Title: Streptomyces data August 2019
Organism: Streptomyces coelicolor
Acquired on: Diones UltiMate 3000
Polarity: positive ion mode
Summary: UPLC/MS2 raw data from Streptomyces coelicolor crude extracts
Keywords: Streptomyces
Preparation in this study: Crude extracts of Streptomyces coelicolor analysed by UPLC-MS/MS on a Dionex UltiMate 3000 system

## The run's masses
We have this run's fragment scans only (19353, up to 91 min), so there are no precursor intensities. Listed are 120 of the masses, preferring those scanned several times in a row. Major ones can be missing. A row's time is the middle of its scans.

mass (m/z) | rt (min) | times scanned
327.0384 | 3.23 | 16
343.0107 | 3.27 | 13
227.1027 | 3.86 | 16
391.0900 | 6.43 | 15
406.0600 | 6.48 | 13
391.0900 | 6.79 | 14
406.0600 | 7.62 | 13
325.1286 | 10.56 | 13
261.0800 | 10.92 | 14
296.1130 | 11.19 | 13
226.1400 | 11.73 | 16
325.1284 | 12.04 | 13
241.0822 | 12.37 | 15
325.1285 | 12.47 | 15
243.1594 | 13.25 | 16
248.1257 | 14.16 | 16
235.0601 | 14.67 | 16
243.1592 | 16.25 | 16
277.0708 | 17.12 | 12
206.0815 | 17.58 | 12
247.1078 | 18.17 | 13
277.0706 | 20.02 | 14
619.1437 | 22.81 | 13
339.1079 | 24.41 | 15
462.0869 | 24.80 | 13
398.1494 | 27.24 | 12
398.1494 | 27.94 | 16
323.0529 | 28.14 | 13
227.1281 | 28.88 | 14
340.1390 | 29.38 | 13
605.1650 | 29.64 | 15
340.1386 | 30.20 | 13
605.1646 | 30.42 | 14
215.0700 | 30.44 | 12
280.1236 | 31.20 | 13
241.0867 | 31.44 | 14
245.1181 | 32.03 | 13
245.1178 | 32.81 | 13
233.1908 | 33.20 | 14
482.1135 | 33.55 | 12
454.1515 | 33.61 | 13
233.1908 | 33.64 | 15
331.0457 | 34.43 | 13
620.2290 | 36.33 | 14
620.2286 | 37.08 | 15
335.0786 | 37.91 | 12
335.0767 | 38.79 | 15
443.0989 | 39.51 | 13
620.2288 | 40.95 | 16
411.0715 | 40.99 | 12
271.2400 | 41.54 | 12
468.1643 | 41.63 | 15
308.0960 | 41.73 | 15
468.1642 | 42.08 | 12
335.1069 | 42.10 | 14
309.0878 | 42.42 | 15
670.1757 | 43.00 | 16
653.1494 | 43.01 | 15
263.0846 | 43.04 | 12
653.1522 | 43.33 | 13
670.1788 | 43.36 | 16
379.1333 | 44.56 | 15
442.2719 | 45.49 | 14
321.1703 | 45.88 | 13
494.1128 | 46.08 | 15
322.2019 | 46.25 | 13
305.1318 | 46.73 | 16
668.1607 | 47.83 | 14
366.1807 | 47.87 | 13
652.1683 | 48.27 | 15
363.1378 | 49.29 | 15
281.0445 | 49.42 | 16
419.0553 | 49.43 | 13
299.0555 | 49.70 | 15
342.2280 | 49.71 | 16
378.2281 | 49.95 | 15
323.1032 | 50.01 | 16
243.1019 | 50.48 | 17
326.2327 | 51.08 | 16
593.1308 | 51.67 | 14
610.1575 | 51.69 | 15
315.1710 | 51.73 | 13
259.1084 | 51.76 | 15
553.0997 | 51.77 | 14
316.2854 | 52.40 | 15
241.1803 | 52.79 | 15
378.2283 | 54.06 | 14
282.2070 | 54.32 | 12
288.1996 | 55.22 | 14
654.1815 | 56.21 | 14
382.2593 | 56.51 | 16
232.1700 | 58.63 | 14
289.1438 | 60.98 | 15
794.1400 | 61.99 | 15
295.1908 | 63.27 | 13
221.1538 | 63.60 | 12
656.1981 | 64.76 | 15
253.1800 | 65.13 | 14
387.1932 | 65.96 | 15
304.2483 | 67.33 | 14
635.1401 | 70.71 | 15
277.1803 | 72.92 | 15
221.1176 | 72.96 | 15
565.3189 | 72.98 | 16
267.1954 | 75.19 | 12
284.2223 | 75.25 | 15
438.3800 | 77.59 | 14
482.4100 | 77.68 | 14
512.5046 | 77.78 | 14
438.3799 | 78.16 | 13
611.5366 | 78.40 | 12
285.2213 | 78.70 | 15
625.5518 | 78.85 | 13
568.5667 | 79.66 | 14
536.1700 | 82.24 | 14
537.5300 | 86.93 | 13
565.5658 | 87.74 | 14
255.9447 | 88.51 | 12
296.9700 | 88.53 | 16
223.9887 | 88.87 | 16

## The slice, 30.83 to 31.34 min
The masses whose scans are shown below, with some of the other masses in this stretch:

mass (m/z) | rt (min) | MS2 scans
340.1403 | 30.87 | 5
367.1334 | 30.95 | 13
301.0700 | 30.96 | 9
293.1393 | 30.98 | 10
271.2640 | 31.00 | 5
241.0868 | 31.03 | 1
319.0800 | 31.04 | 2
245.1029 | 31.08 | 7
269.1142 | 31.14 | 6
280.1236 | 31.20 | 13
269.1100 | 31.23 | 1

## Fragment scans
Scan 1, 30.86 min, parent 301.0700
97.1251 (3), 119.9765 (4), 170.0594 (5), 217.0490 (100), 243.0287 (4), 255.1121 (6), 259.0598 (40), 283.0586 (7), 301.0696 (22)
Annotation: The ion is C16H13O6+.
Annotated peaks: m/z 217.0490 C12H9O4+ (loss of C4H4O2); m/z 259.0598 C14H11O5+ (loss of C2H2O); m/z 283.0586 C16H11O5+ (loss of H2O); m/z 301.0696 precursor

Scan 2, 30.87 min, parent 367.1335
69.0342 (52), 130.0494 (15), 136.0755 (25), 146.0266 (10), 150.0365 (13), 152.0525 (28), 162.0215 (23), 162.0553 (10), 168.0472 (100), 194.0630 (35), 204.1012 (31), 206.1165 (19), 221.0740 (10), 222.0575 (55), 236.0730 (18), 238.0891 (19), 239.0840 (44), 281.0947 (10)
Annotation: Ion C17H23N2O5S+, likely [M+H]+ of C17H22N2O5S; structure open. Likely class: Carboxylic acids and derivatives.
Annotated peaks: m/z 69.0342 C4H5O+; m/z 130.0494 C5H8NO3+; m/z 136.0755 C8H10NO+; m/z 146.0266 C5H8NO2S+; m/z 150.0365 C8H8NS+; m/z 152.0525 C8H10NS+; m/z 162.0215 C5H8NO3S+; m/z 162.0553 C9H8NO2+; m/z 168.0472 C8H10NOS+; m/z 194.0630 C10H12NOS+; m/z 204.1012 C12H14NO2+; m/z 206.1165 C12H16NO2+; m/z 221.0740 C11H13N2OS+; m/z 222.0575 C11H12NO2S+; m/z 236.0730 C12H14NO2S+; m/z 238.0891 C12H16NO2S+; m/z 239.0840 C11H15N2O2S+; m/z 281.0947 C13H17N2O3S+ (loss of C4H6O2)

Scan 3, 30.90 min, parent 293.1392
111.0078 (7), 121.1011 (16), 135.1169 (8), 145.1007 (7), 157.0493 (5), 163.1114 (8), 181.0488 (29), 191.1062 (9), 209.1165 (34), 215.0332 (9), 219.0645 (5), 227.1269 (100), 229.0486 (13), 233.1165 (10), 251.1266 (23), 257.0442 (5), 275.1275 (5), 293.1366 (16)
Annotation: Ion C16H21O5+, likely [M+H]+ of C16H20O5; structure open.
Annotated peaks: m/z 111.0078 C5H3O3+; m/z 121.1011 C9H13+; m/z 135.1169 C10H15+; m/z 145.1007 C11H13+; m/z 157.0493 C7H9O4+; m/z 163.1114 C11H15O+; m/z 181.0488 C9H9O4+; m/z 191.1062 C12H15O2+; m/z 209.1165 C12H17O3+ (loss of C4H4O2); m/z 219.0645 C12H11O4+ (loss of C4H10O); m/z 227.1269 C12H19O4+ (loss of C4H2O); m/z 233.1165 C14H17O3+ (loss of C2H4O2); m/z 251.1266 C14H19O4+ (loss of C2H2O); m/z 275.1275 C16H19O4+ (loss of H2O); m/z 293.1366 precursor

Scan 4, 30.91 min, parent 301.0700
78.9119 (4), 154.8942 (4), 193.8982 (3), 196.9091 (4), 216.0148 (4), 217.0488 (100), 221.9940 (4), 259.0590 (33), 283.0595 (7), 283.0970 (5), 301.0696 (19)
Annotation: The ion is C16H13O6+.
Annotated peaks: m/z 217.0488 C12H9O4+ (loss of C4H4O2); m/z 259.0590 C14H11O5+ (loss of C2H2O); m/z 283.0595 C16H11O5+ (loss of H2O); m/z 301.0696 precursor

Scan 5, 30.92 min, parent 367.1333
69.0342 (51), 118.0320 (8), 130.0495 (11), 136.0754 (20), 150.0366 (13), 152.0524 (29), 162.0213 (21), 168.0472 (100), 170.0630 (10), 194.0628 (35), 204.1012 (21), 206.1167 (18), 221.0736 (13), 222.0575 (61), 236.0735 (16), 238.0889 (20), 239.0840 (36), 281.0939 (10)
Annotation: Ion C17H23N2O5S+, likely [M+H]+ of C17H22N2O5S; structure open. Likely class: Carboxylic acids and derivatives.
Annotated peaks: m/z 69.0342 C4H5O+; m/z 118.0320 C4H8NOS+; m/z 130.0495 C5H8NO3+; m/z 136.0754 C8H10NO+; m/z 150.0366 C8H8NS+; m/z 152.0524 C8H10NS+; m/z 162.0213 C5H8NO3S+; m/z 168.0472 C8H10NOS+; m/z 170.0630 C8H12NOS+; m/z 194.0628 C10H12NOS+; m/z 204.1012 C12H14NO2+; m/z 206.1167 C12H16NO2+; m/z 221.0736 C11H13N2OS+; m/z 222.0575 C11H12NO2S+; m/z 236.0735 C12H14NO2S+; m/z 238.0889 C12H16NO2S+; m/z 239.0840 C11H15N2O2S+; m/z 281.0939 C13H17N2O3S+ (loss of C4H6O2)

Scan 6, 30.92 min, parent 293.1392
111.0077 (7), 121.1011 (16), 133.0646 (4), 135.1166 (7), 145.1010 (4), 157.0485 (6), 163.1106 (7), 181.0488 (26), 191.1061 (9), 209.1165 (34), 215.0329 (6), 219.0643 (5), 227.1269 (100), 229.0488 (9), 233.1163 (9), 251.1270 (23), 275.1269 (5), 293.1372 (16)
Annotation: Ion C16H21O5+, likely [M+H]+ of C16H20O5; structure open.
Annotated peaks: m/z 111.0077 C5H3O3+; m/z 121.1011 C9H13+; m/z 133.0646 C9H9O+; m/z 135.1166 C10H15+; m/z 145.1010 C11H13+; m/z 157.0485 C7H9O4+; m/z 163.1106 C11H15O+; m/z 181.0488 C9H9O4+; m/z 191.1061 C12H15O2+; m/z 209.1165 C12H17O3+ (loss of C4H4O2); m/z 219.0643 C12H11O4+ (loss of C4H10O); m/z 227.1269 C12H19O4+ (loss of C4H2O); m/z 233.1163 C14H17O3+ (loss of C2H4O2); m/z 251.1270 C14H19O4+ (loss of C2H2O); m/z 275.1269 C16H19O4+ (loss of H2O); m/z 293.1372 precursor

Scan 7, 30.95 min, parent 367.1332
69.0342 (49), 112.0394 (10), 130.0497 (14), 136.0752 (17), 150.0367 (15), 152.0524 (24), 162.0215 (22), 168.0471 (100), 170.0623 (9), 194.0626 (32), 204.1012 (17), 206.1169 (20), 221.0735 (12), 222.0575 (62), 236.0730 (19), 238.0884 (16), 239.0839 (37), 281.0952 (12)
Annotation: Ion C17H23N2O5S+, likely [M+H]+ of C17H22N2O5S; structure open. Likely class: Carboxylic acids and derivatives.
Annotated peaks: m/z 69.0342 C4H5O+; m/z 112.0394 C5H6NO2+; m/z 130.0497 C5H8NO3+; m/z 136.0752 C8H10NO+; m/z 150.0367 C8H8NS+; m/z 152.0524 C8H10NS+; m/z 162.0215 C5H8NO3S+; m/z 168.0471 C8H10NOS+; m/z 170.0623 C8H12NOS+; m/z 194.0626 C10H12NOS+; m/z 204.1012 C12H14NO2+; m/z 206.1169 C12H16NO2+; m/z 221.0735 C11H13N2OS+; m/z 222.0575 C11H12NO2S+; m/z 236.0730 C12H14NO2S+; m/z 238.0884 C12H16NO2S+; m/z 239.0839 C11H15N2O2S+; m/z 281.0952 C13H17N2O3S+ (loss of C4H6O2)

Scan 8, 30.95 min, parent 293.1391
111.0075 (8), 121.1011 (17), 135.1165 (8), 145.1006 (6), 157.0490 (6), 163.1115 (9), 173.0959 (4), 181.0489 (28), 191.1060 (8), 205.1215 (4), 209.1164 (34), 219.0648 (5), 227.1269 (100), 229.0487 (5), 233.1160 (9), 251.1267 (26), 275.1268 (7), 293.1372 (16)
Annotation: Ion C16H21O5+, likely [M+H]+ of C16H20O5; structure open.
Annotated peaks: m/z 111.0075 C5H3O3+; m/z 121.1011 C9H13+; m/z 135.1165 C10H15+; m/z 145.1006 C11H13+; m/z 157.0490 C7H9O4+; m/z 163.1115 C11H15O+; m/z 173.0959 C12H13O+; m/z 181.0489 C9H9O4+; m/z 191.1060 C12H15O2+; m/z 205.1215 C13H17O2+ (loss of C3H4O3); m/z 209.1164 C12H17O3+ (loss of C4H4O2); m/z 219.0648 C12H11O4+ (loss of C4H10O); m/z 227.1269 C12H19O4+ (loss of C4H2O); m/z 233.1160 C14H17O3+ (loss of C2H4O2); m/z 251.1267 C14H19O4+ (loss of C2H2O); m/z 275.1268 C16H19O4+ (loss of H2O); m/z 293.1372 precursor

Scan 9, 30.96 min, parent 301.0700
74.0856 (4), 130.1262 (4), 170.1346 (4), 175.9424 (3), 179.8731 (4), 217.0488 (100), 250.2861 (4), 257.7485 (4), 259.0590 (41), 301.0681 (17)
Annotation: The ion is C16H13O6+.
Annotated peaks: m/z 217.0488 C12H9O4+ (loss of C4H4O2); m/z 259.0590 C14H11O5+ (loss of C2H2O); m/z 301.0681 precursor

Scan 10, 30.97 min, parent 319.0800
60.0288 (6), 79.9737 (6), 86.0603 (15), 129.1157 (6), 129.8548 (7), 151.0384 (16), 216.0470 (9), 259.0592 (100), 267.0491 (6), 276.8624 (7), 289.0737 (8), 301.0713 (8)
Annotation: Likely Octoketide 4b, Cc1cc(O)cc2c1C(=O)CC(O)(Cc1cc(=O)cc(O)o1)O2 or a close isomer (C16H14O7, [M+H]+). Likely class: Benzopyrans.
Chance of each structure for C16H14O7 [M+H]+: Octoketide 4b, Cc1cc(O)cc2c1C(=O)CC(O)(Cc1cc(=O)cc(O)o1)O2 0.42; none of these 0.58
Annotated peaks: m/z 151.0384 C8H7O3+; m/z 259.0592 C14H11O5+ (loss of C2H4O2); m/z 267.0491 C12H11O7+ (loss of C4H4); m/z 301.0713 C16H13O6+ (loss of H2O)

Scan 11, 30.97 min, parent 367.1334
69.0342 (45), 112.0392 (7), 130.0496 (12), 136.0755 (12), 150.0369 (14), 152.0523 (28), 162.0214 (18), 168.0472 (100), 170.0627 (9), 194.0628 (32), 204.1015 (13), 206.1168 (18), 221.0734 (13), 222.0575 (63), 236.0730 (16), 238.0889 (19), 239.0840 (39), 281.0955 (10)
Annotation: Ion C17H23N2O5S+, likely [M+H]+ of C17H22N2O5S; structure open. Likely class: Carboxylic acids and derivatives.
Annotated peaks: m/z 69.0342 C4H5O+; m/z 112.0392 C5H6NO2+; m/z 130.0496 C5H8NO3+; m/z 136.0755 C8H10NO+; m/z 150.0369 C8H8NS+; m/z 152.0523 C8H10NS+; m/z 162.0214 C5H8NO3S+; m/z 168.0472 C8H10NOS+; m/z 170.0627 C8H12NOS+; m/z 194.0628 C10H12NOS+; m/z 204.1015 C12H14NO2+; m/z 206.1168 C12H16NO2+; m/z 221.0734 C11H13N2OS+; m/z 222.0575 C11H12NO2S+; m/z 236.0730 C12H14NO2S+; m/z 238.0889 C12H16NO2S+; m/z 239.0840 C11H15N2O2S+; m/z 281.0955 C13H17N2O3S+ (loss of C4H6O2)

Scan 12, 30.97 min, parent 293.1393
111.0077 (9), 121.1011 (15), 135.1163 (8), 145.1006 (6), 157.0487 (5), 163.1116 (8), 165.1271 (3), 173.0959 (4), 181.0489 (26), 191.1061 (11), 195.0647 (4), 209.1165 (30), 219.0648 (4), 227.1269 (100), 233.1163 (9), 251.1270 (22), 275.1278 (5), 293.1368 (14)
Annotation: Ion C16H21O5+, likely [M+H]+ of C16H20O5; structure open.
Annotated peaks: m/z 111.0077 C5H3O3+; m/z 121.1011 C9H13+; m/z 135.1163 C10H15+; m/z 145.1006 C11H13+; m/z 157.0487 C7H9O4+; m/z 163.1116 C11H15O+; m/z 173.0959 C12H13O+; m/z 181.0489 C9H9O4+; m/z 191.1061 C12H15O2+; m/z 209.1165 C12H17O3+ (loss of C4H4O2); m/z 219.0648 C12H11O4+ (loss of C4H10O); m/z 227.1269 C12H19O4+ (loss of C4H2O); m/z 233.1163 C14H17O3+ (loss of C2H4O2); m/z 251.1270 C14H19O4+ (loss of C2H2O); m/z 275.1278 C16H19O4+ (loss of H2O); m/z 293.1368 precursor

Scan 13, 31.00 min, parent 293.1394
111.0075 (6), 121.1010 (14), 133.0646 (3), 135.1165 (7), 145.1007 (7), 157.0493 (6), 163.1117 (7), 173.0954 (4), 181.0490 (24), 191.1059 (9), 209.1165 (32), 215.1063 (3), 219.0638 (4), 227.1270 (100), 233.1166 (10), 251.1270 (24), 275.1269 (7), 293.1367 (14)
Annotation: Ion C16H21O5+, likely [M+H]+ of C16H20O5; structure open.
Annotated peaks: m/z 111.0075 C5H3O3+; m/z 121.1010 C9H13+; m/z 135.1165 C10H15+; m/z 145.1007 C11H13+; m/z 157.0493 C7H9O4+; m/z 163.1117 C11H15O+; m/z 181.0490 C9H9O4+; m/z 191.1059 C12H15O2+; m/z 209.1165 C12H17O3+ (loss of C4H4O2); m/z 227.1270 C12H19O4+ (loss of C4H2O); m/z 233.1166 C14H17O3+ (loss of C2H4O2); m/z 251.1270 C14H19O4+ (loss of C2H2O); m/z 275.1269 C16H19O4+ (loss of H2O); m/z 293.1367 precursor

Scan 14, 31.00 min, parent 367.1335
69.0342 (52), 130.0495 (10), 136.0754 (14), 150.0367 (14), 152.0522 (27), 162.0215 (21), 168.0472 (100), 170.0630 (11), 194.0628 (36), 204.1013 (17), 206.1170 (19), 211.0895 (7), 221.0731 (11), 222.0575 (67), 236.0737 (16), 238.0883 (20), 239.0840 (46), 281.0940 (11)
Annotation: Ion C17H23N2O5S+, likely [M+H]+ of C17H22N2O5S; structure open. Likely class: Carboxylic acids and derivatives.
Annotated peaks: m/z 69.0342 C4H5O+; m/z 130.0495 C5H8NO3+; m/z 136.0754 C8H10NO+; m/z 150.0367 C8H8NS+; m/z 152.0522 C8H10NS+; m/z 162.0215 C5H8NO3S+; m/z 168.0472 C8H10NOS+; m/z 170.0630 C8H12NOS+; m/z 194.0628 C10H12NOS+; m/z 204.1013 C12H14NO2+; m/z 206.1170 C12H16NO2+; m/z 211.0895 C10H15N2OS+; m/z 221.0731 C11H13N2OS+; m/z 222.0575 C11H12NO2S+; m/z 236.0737 C12H14NO2S+; m/z 238.0883 C12H16NO2S+; m/z 239.0840 C11H15N2O2S+; m/z 281.0940 C13H17N2O3S+ (loss of C4H6O2)

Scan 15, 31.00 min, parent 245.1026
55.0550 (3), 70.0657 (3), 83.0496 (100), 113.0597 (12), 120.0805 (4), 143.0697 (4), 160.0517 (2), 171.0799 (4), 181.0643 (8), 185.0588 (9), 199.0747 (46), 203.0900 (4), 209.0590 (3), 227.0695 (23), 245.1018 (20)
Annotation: The ion is C11H17O6+. This scan alone may not settle the call.
Annotated peaks: m/z 83.0496 C5H7O+; m/z 113.0597 C6H9O2+; m/z 203.0900 C9H15O5+ (loss of C2H2O); m/z 245.1018 precursor

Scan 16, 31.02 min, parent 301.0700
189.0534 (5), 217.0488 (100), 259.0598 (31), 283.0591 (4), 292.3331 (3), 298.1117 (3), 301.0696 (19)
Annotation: The ion is C16H13O6+.
Annotated peaks: m/z 189.0534 C11H9O3+; m/z 217.0488 C12H9O4+ (loss of C4H4O2); m/z 259.0598 C14H11O5+ (loss of C2H2O); m/z 283.0591 C16H11O5+ (loss of H2O); m/z 301.0696 precursor

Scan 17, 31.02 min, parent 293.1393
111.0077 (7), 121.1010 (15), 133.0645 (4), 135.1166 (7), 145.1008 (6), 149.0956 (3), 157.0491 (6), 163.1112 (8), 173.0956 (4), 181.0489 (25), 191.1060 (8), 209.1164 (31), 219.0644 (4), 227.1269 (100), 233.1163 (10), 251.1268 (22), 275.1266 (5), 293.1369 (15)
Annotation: Ion C16H21O5+, likely [M+H]+ of C16H20O5; structure open.
Annotated peaks: m/z 111.0077 C5H3O3+; m/z 121.1010 C9H13+; m/z 135.1166 C10H15+; m/z 145.1008 C11H13+; m/z 157.0491 C7H9O4+; m/z 163.1112 C11H15O+; m/z 181.0489 C9H9O4+; m/z 191.1060 C12H15O2+; m/z 209.1164 C12H17O3+ (loss of C4H4O2); m/z 227.1269 C12H19O4+ (loss of C4H2O); m/z 233.1163 C14H17O3+ (loss of C2H4O2); m/z 251.1268 C14H19O4+ (loss of C2H2O); m/z 275.1266 C16H19O4+ (loss of H2O); m/z 293.1369 precursor

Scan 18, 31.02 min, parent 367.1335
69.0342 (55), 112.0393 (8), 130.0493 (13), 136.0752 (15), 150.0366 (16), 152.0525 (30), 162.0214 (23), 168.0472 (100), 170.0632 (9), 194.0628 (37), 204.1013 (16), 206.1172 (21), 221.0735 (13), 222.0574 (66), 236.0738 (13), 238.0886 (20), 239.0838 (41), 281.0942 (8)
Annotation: Ion C17H23N2O5S+, likely [M+H]+ of C17H22N2O5S; structure open. Likely class: Carboxylic acids and derivatives.
Annotated peaks: m/z 69.0342 C4H5O+; m/z 112.0393 C5H6NO2+; m/z 130.0493 C5H8NO3+; m/z 136.0752 C8H10NO+; m/z 150.0366 C8H8NS+; m/z 152.0525 C8H10NS+; m/z 162.0214 C5H8NO3S+; m/z 168.0472 C8H10NOS+; m/z 170.0632 C8H12NOS+; m/z 194.0628 C10H12NOS+; m/z 204.1013 C12H14NO2+; m/z 206.1172 C12H16NO2+; m/z 221.0735 C11H13N2OS+; m/z 222.0574 C11H12NO2S+; m/z 236.0738 C12H14NO2S+; m/z 238.0886 C12H16NO2S+; m/z 239.0838 C11H15N2O2S+; m/z 281.0942 C13H17N2O3S+ (loss of C4H6O2)

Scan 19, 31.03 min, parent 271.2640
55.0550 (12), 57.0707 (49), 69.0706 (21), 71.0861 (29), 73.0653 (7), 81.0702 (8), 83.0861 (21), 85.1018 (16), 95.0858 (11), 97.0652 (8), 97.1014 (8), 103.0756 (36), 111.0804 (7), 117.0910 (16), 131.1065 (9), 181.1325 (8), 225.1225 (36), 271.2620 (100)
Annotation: Ion C17H35O2+, likely [M+H]+ of C17H34O2; structure open. Likely class: Fatty Acyls.
Chance of each structure for C17H34O2 [M+H]+: Methyl hexadecanoate, CCCCCCCCCCCCCCCC(=O)OC 0.37; none of these 0.63
Annotated peaks: m/z 55.0550 C4H7+; m/z 57.0707 C4H9+; m/z 69.0706 C5H9+; m/z 71.0861 C5H11+; m/z 73.0653 C4H9O+; m/z 81.0702 C6H9+; m/z 83.0861 C6H11+; m/z 85.1018 C6H13+; m/z 95.0858 C7H11+; m/z 97.0652 C6H9O+; m/z 97.1014 C7H13+; m/z 103.0756 C5H11O2+; m/z 111.0804 C7H11O+; m/z 117.0910 C6H13O2+; m/z 131.1065 C7H15O2+; m/z 271.2620 precursor

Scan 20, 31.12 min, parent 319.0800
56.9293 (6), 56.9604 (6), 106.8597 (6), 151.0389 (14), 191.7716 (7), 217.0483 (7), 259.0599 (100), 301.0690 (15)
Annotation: [M+H]+ of C16H14O7, probably Octoketide 4b, Cc1cc(O)cc2c1C(=O)CC(O)(Cc1cc(=O)cc(O)o1)O2. Likely class: Benzopyrans.
Chance of each structure for C16H14O7 [M+H]+: Octoketide 4b, Cc1cc(O)cc2c1C(=O)CC(O)(Cc1cc(=O)cc(O)o1)O2 0.82; none of these 0.18
Annotated peaks: m/z 151.0389 C8H7O3+; m/z 217.0483 C12H9O4+; m/z 259.0599 C14H11O5+ (loss of C2H4O2); m/z 301.0690 C16H13O6+ (loss of H2O)

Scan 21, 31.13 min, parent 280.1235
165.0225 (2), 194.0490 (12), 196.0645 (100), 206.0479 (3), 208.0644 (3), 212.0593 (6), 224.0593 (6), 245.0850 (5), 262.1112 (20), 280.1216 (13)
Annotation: Ion formula probably C12H18N5OS+.
Chance of each structure for C12H17N5OS [M+H]+: CSc1nc(N(C)CC=C(C)CO)c2[nH]cnc2n1 (in silico) 0.17; none of these 0.83
Annotated peaks: m/z 194.0490 C7H8N5S+ (loss of C5H10O); m/z 196.0645 C7H10N5S+ (loss of C5H8O); m/z 212.0593 C7H10N5OS+ (loss of C5H8); m/z 224.0593 C8H10N5OS+ (loss of C4H8); m/z 245.0850 C12H13N4S+ (loss of H2O + NH3); m/z 262.1112 C12H16N5S+ (loss of H2O); m/z 280.1216 precursor

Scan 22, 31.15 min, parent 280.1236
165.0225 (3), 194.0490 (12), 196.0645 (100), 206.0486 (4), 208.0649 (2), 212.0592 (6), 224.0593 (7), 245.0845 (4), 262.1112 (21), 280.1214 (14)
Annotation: Ion formula probably C12H18N5OS+.
Chance of each structure for C12H17N5OS [M+H]+: CSc1nc(N(C)CC=C(C)CO)c2[nH]cnc2n1 (in silico) 0.17; none of these 0.83
Annotated peaks: m/z 194.0490 C7H8N5S+ (loss of C5H10O); m/z 196.0645 C7H10N5S+ (loss of C5H8O); m/z 212.0592 C7H10N5OS+ (loss of C5H8); m/z 224.0593 C8H10N5OS+ (loss of C4H8); m/z 245.0845 C12H13N4S+ (loss of H2O + NH3); m/z 262.1112 C12H16N5S+ (loss of H2O); m/z 280.1214 precursor

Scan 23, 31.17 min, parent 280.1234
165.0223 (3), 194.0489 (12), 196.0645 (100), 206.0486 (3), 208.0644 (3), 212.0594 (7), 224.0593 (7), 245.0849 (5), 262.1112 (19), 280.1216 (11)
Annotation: Ion formula probably C12H18N5OS+.
Chance of each structure for C12H17N5OS [M+H]+: CSc1nc(N(C)CC=C(C)CO)c2[nH]cnc2n1 (in silico) 0.17; none of these 0.83
Annotated peaks: m/z 194.0489 C7H8N5S+ (loss of C5H10O); m/z 196.0645 C7H10N5S+ (loss of C5H8O); m/z 212.0594 C7H10N5OS+ (loss of C5H8); m/z 224.0593 C8H10N5OS+ (loss of C4H8); m/z 245.0849 C12H13N4S+ (loss of H2O + NH3); m/z 262.1112 C12H16N5S+ (loss of H2O); m/z 280.1216 precursor

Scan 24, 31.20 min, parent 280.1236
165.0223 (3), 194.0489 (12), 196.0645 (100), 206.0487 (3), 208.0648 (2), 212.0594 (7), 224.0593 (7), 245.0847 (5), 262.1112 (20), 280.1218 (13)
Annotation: Ion formula probably C12H18N5OS+.
Chance of each structure for C12H17N5OS [M+H]+: CSc1nc(N(C)CC=C(C)CO)c2[nH]cnc2n1 (in silico) 0.17; none of these 0.83
Annotated peaks: m/z 194.0489 C7H8N5S+ (loss of C5H10O); m/z 196.0645 C7H10N5S+ (loss of C5H8O); m/z 212.0594 C7H10N5OS+ (loss of C5H8); m/z 224.0593 C8H10N5OS+ (loss of C4H8); m/z 245.0847 C12H13N4S+ (loss of H2O + NH3); m/z 262.1112 C12H16N5S+ (loss of H2O); m/z 280.1218 precursor

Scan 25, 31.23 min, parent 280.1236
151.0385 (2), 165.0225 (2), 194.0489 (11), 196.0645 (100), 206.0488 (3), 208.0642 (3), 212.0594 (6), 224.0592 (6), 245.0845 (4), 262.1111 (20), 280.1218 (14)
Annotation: Ion formula probably C12H18N5OS+.
Chance of each structure for C12H17N5OS [M+H]+: CSc1nc(N(C)CC=C(C)CO)c2[nH]cnc2n1 (in silico) 0.17; none of these 0.83
Annotated peaks: m/z 194.0489 C7H8N5S+ (loss of C5H10O); m/z 196.0645 C7H10N5S+ (loss of C5H8O); m/z 212.0594 C7H10N5OS+ (loss of C5H8); m/z 224.0592 C8H10N5OS+ (loss of C4H8); m/z 245.0845 C12H13N4S+ (loss of H2O + NH3); m/z 262.1111 C12H16N5S+ (loss of H2O); m/z 280.1218 precursor

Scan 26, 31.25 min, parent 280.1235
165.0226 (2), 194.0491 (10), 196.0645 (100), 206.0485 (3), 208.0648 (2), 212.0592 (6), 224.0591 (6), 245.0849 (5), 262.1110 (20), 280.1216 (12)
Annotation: Ion formula probably C12H18N5OS+.
Chance of each structure for C12H17N5OS [M+H]+: CSc1nc(N(C)CC=C(C)CO)c2[nH]cnc2n1 (in silico) 0.17; none of these 0.83
Annotated peaks: m/z 194.0491 C7H8N5S+ (loss of C5H10O); m/z 196.0645 C7H10N5S+ (loss of C5H8O); m/z 212.0592 C7H10N5OS+ (loss of C5H8); m/z 224.0591 C8H10N5OS+ (loss of C4H8); m/z 245.0849 C12H13N4S+ (loss of H2O + NH3); m/z 262.1110 C12H16N5S+ (loss of H2O); m/z 280.1216 precursor

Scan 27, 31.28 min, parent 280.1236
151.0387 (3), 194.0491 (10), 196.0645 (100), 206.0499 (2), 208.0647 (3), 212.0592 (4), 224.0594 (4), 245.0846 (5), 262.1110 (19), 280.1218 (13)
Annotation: Ion formula probably C12H18N5OS+.
Chance of each structure for C12H17N5OS [M+H]+: CSc1nc(N(C)CC=C(C)CO)c2[nH]cnc2n1 (in silico) 0.17; none of these 0.83
Annotated peaks: m/z 194.0491 C7H8N5S+ (loss of C5H10O); m/z 196.0645 C7H10N5S+ (loss of C5H8O); m/z 224.0594 C8H10N5OS+ (loss of C4H8); m/z 245.0846 C12H13N4S+ (loss of H2O + NH3); m/z 262.1110 C12H16N5S+ (loss of H2O); m/z 280.1218 precursor

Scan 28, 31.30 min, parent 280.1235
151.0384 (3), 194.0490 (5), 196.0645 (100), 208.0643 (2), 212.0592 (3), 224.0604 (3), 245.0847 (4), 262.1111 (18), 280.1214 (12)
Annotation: Ion formula probably C12H18N5OS+.
Chance of each structure for C12H17N5OS [M+H]+: CSc1nc(N(C)CC=C(C)CO)c2[nH]cnc2n1 (in silico) 0.17; none of these 0.83
Annotated peaks: m/z 194.0490 C7H8N5S+ (loss of C5H10O); m/z 196.0645 C7H10N5S+ (loss of C5H8O); m/z 245.0847 C12H13N4S+ (loss of H2O + NH3); m/z 262.1111 C12H16N5S+ (loss of H2O); m/z 280.1214 precursor

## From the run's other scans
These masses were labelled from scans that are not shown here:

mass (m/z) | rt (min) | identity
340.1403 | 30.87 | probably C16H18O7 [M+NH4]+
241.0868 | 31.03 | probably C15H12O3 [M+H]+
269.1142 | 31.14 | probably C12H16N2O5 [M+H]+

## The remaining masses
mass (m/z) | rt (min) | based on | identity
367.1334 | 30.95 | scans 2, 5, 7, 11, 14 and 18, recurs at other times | probably C17H22N2O5S [M+H]+ (perhaps background, or a peak's tail)
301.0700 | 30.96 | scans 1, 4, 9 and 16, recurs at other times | C16H13O6+ (perhaps background, or a peak's tail)
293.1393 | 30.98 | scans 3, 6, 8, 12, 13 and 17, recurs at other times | probably C16H20O5 [M+H]+ (perhaps background, or a peak's tail)
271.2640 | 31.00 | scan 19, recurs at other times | probably C17H34O2 [M+H]+ (perhaps background, or a peak's tail)
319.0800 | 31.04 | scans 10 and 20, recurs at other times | likely Octoketide 4b or an isomer, C16H14O7 [M+H]+ (perhaps background, or a peak's tail)
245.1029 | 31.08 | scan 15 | probably C11H17O6+
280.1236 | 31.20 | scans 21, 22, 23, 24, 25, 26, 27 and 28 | tentatively C12H18N5OS+
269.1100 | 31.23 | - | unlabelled